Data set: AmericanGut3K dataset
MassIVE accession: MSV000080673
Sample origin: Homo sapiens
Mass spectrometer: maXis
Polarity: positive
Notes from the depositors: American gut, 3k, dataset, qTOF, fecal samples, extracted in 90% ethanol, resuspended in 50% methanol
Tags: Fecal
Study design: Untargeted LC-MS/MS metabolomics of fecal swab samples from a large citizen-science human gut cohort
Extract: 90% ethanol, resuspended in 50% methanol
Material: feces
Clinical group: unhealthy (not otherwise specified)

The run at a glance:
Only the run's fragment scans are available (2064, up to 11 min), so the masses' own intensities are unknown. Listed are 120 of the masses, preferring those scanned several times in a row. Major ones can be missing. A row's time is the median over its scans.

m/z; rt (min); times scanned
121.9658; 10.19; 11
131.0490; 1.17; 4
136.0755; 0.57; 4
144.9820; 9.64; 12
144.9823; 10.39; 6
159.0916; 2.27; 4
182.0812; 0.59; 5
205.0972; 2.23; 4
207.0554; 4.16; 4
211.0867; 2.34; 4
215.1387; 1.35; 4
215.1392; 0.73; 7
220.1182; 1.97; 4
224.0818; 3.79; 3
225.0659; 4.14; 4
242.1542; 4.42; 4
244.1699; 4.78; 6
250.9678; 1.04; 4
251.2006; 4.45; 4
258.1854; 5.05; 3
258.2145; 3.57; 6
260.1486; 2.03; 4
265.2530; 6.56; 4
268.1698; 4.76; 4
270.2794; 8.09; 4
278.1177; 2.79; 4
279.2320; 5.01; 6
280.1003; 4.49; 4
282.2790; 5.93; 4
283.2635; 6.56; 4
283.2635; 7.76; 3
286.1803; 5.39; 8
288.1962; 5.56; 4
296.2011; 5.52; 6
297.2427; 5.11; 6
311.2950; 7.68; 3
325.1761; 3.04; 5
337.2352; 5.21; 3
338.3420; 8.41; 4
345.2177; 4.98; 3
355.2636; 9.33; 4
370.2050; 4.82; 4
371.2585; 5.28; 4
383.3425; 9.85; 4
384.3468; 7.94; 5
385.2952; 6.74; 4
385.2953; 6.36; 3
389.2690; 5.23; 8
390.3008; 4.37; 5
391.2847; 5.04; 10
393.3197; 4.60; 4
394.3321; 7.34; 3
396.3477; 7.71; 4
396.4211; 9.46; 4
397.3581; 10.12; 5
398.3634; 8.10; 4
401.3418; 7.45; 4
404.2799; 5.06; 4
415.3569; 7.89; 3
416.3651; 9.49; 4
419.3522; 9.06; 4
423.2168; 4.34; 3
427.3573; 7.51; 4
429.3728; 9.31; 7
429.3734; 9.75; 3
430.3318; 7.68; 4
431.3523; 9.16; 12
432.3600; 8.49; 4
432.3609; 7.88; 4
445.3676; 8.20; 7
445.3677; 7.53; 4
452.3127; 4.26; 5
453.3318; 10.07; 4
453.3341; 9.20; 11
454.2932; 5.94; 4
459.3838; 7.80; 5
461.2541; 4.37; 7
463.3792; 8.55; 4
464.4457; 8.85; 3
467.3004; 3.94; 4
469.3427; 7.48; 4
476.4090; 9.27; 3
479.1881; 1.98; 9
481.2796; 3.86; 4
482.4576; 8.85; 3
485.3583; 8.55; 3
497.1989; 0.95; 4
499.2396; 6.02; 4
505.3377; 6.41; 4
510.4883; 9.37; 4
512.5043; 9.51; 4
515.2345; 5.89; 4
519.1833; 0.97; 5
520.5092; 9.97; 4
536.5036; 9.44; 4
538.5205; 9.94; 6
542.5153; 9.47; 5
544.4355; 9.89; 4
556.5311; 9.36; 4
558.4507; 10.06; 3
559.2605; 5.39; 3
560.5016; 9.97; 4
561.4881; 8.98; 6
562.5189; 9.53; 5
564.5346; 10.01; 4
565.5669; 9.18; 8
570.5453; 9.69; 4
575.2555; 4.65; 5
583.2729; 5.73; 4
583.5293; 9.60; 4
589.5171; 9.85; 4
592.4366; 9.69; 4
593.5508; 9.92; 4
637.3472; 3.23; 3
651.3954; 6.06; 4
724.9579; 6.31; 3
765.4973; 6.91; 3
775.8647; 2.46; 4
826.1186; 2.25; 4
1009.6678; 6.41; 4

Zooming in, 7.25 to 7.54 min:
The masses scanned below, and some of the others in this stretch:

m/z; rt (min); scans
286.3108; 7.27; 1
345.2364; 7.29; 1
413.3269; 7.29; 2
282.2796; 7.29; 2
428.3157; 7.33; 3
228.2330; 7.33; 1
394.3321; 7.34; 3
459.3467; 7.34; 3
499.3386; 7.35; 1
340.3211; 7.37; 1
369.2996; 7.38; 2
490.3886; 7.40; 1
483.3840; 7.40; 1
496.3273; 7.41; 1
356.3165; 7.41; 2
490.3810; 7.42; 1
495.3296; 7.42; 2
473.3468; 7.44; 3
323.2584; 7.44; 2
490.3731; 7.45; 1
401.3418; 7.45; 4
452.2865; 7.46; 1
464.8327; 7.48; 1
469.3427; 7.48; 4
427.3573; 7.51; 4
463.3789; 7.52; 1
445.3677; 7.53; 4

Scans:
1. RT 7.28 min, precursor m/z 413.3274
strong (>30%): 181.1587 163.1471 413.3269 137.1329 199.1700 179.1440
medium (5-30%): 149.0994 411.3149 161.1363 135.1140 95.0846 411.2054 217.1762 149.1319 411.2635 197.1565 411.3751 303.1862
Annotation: Tentative composition C24H45O5+. This scan alone may not settle the call.
Ranked candidates for C24H44O5 [M+H]+: CCCCCC=CCC=CCCCCCCCC(=O)OCCOCCOCCO 0.29; CCCCCCCCCCCCCCCCC1(OC)C=CC(CC(=O)OC)OO1 0.04; other 0.67
Peak formulas, by exact mass: 95.0846 = C7H11+; 137.1329 = C10H17+; 149.1319 = C11H17+; 163.1471 = C12H19+; 181.1587 = C12H21O+; 199.1700 = C12H23O2+; 413.3269 = precursor

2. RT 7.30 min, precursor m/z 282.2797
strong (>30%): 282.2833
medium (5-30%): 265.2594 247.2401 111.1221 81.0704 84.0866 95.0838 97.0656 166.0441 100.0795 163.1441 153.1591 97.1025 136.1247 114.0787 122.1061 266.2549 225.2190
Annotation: Not annotated.

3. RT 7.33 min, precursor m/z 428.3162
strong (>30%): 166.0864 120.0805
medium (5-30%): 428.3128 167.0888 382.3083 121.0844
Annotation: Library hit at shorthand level: FA 18:2 amide of phenylalanine | C27H41NO3 | [M+H]+. Double-bond position and branching are not determined. (N-acyl amide).
Peak formulas, by exact mass: 120.0805 = C8H10N+; 166.0864 = C9H12NO2+; 428.3128 = precursor

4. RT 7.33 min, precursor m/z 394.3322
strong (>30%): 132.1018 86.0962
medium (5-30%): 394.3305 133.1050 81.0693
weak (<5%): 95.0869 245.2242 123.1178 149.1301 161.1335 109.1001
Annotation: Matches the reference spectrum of FA 18:2 amide of leucine: C24H43NO3, ion [M+H]+. The chain is known only by its carbons and double bonds. Belongs to N-acyl amide.
Peak formulas, by exact mass: 81.0693 = C6H9+; 86.0962 = C5H12N+; 132.1018 = C6H14NO2+; 394.3305 = precursor

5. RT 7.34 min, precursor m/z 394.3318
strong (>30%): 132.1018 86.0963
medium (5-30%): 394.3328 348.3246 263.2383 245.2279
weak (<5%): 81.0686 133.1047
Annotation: A weak lead: FA 18:2 amide of leucine, C24H43NO3, [M+H]+.
Peak formulas, by exact mass: 86.0963 = C5H12N+; 132.1018 = C6H14NO2+; 348.3246 = C23H42NO+; 394.3328 = precursor

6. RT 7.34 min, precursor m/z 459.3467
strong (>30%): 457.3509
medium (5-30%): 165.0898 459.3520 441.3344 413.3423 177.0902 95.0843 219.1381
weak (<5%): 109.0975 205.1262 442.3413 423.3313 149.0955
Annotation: Ion formula C29H47O4+; adduct and structure open. This scan alone may not settle the call. Some main peaks are unassigned, so the spectrum may be mixed.

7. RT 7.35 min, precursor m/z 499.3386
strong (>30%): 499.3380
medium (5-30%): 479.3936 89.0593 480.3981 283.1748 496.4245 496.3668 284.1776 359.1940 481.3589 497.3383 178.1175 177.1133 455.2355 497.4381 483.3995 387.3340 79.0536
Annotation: By mass alone: 89.0593 C4H9O2+. Commonly read as 89.0593 (polyethylene glycol unit), though other structures fit.

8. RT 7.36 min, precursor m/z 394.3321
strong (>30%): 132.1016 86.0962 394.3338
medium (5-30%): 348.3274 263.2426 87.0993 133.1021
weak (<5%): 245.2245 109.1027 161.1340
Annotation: A weak lead: FA 18:2 amide of leucine, C24H43NO3, [M+H]+.
Peak formulas, by exact mass: 86.0962 = C5H12N+; 132.1016 = C6H14NO2+; 394.3338 = precursor

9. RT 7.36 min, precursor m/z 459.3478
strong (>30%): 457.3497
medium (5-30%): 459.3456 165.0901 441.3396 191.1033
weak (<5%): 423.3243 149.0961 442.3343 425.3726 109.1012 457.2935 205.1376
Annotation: Tentative composition C29H47O4+. This scan alone may not settle the call. Some main peaks are unassigned, so the spectrum may be mixed.

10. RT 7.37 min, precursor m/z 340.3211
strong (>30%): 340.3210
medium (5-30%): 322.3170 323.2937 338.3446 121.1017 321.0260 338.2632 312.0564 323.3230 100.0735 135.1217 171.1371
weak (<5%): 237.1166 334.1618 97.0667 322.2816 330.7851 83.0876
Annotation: Ion formula C21H42NO2+; adduct and structure open.

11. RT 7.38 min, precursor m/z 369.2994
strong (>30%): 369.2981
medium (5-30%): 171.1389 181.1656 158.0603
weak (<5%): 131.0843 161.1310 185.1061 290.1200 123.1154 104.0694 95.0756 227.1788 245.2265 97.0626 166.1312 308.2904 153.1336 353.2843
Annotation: Tentative composition C22H41O4+. This scan alone may not settle the call.

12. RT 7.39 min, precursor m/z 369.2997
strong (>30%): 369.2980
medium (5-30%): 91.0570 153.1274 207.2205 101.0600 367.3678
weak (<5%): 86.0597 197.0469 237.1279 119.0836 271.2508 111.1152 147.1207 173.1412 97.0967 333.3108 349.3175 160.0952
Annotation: Tentative composition C22H41O4+. This scan alone may not settle the call.

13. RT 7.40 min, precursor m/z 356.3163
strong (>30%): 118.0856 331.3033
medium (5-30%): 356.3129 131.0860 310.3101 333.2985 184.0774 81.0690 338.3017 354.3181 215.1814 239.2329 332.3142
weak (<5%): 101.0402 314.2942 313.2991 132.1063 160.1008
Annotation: [M+H]+ of C21H41NO3; a weak lead is N-Palmitoyl valine, CCCCCCCCCCCCCCCC(=O)NC(C(=O)O)C(C)C or something close to it. Likely class: Carboxylic acids and derivatives.
Peak formulas, by exact mass: 81.0690 = C6H9+; 118.0856 = C5H12NO2+; 131.0860 = C10H11+; 310.3101 = C20H40NO+; 356.3129 = precursor

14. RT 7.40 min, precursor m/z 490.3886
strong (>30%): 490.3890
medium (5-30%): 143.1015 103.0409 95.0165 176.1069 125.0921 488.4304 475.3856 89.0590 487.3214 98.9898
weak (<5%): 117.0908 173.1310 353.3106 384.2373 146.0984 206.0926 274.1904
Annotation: Tentative composition C30H52NO4+. This scan alone may not settle the call.

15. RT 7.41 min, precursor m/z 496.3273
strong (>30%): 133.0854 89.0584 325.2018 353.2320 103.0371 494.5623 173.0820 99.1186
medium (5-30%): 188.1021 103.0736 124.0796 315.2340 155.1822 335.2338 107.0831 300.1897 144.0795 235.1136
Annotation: Tentative composition C27H46NO7+. This spectrum alone may not be enough to confirm it.

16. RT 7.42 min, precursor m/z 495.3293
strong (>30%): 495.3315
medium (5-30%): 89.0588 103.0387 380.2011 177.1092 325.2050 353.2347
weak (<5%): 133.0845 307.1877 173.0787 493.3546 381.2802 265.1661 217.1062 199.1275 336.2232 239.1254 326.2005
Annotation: Tentative composition C26H48NaO7+. Another ion of the same compound would help confirm this.

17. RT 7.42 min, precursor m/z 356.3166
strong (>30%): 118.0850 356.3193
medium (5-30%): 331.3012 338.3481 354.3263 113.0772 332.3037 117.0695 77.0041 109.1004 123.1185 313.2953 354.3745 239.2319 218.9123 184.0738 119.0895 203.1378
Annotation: Tentative composition C21H42NO3+.

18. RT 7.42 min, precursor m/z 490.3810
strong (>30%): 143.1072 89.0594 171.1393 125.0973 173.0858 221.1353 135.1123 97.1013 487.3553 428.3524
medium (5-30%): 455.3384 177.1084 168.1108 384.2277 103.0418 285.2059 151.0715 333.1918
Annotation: By mass alone: 135.1123 C5H15N2O2+, 97.1013 C7H13+, 89.0594 C4H9O2+. Commonly read as 89.0594 (polyethylene glycol unit), though other structures fit.

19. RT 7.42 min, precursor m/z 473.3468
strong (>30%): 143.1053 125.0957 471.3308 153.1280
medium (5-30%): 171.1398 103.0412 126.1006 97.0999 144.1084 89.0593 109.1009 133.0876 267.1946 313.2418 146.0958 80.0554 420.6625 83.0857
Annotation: Tentative composition C26H49O7+.

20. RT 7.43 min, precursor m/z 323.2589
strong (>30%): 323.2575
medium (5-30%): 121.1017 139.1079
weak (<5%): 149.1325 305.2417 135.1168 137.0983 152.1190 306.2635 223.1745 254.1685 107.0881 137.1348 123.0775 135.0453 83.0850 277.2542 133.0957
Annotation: Tentative composition C20H35O3+.

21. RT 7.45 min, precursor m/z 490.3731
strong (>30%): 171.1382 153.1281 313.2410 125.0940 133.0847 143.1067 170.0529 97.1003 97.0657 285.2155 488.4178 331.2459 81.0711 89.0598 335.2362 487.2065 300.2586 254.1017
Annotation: Tentative composition C26H52NO7+. Another ion of the same compound would help confirm this.

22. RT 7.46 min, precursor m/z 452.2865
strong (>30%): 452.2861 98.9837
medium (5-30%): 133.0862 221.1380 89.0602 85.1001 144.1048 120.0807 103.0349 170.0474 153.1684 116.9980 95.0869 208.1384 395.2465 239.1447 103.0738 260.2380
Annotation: By mass alone: 133.0862 C6H13O3+, 120.0807 C8H10N+. Commonly read as 133.0862 (polyethylene glycol unit), 120.0807 (phenylalanine immonium), though other structures fit.

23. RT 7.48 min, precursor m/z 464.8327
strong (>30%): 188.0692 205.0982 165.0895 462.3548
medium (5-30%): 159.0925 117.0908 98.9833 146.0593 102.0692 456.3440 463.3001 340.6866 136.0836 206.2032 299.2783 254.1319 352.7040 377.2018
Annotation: By mass alone: 117.0908 C6H13O2+.

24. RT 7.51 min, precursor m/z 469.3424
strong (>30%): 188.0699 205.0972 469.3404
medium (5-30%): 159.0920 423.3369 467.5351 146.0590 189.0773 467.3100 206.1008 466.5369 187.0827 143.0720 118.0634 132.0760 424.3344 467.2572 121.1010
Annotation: Likely formula C29H44N2O3 ([M+H]+, ion C29H45N2O3+). Likely class: Carboxylic acids and derivatives. This scan alone may not settle the call.
Peak formulas, by exact mass: 121.1010 = C9H13+; 146.0590 = C9H8NO+; 159.0920 = C10H11N2+; 188.0699 = C11H10NO2+; 189.0773 = C11H11NO2+•; 205.0972 = C11H13N2O2+; 423.3369 = C28H43N2O+; 469.3404 = precursor

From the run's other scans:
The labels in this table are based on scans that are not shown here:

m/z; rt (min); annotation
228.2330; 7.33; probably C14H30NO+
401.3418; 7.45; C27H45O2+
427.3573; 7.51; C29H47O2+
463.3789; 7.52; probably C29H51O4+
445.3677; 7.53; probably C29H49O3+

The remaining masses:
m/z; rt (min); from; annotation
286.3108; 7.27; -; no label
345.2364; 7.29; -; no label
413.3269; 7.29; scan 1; tentatively C24H45O5+
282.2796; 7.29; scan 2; no label
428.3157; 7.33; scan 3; putatively FA 18:2 amide of phenylalanine, C27H41NO3 [M+H]+
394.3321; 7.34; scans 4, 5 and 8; putatively FA 18:2 amide of leucine, C24H43NO3 [M+H]+
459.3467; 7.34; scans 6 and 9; probably C29H47O4+ (the spectrum may be mixed)
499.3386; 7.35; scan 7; no label
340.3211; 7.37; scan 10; probably C21H42NO2+
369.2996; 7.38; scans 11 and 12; tentatively C22H41O4+
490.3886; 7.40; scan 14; tentatively C30H52NO4+
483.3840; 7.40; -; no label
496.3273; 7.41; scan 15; tentatively C27H46NO7+
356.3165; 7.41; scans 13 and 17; tentatively N-Palmitoyl valine or an isomer, C21H41NO3 [M+H]+
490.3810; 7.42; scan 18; no label
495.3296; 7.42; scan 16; tentatively C26H48NaO7+
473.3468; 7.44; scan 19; tentatively C26H49O7+
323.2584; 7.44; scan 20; tentatively C20H35O3+
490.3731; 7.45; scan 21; tentatively C26H52NO7+
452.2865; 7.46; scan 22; no label
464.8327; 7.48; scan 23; no label
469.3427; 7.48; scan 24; probably C29H44N2O3 [M+H]+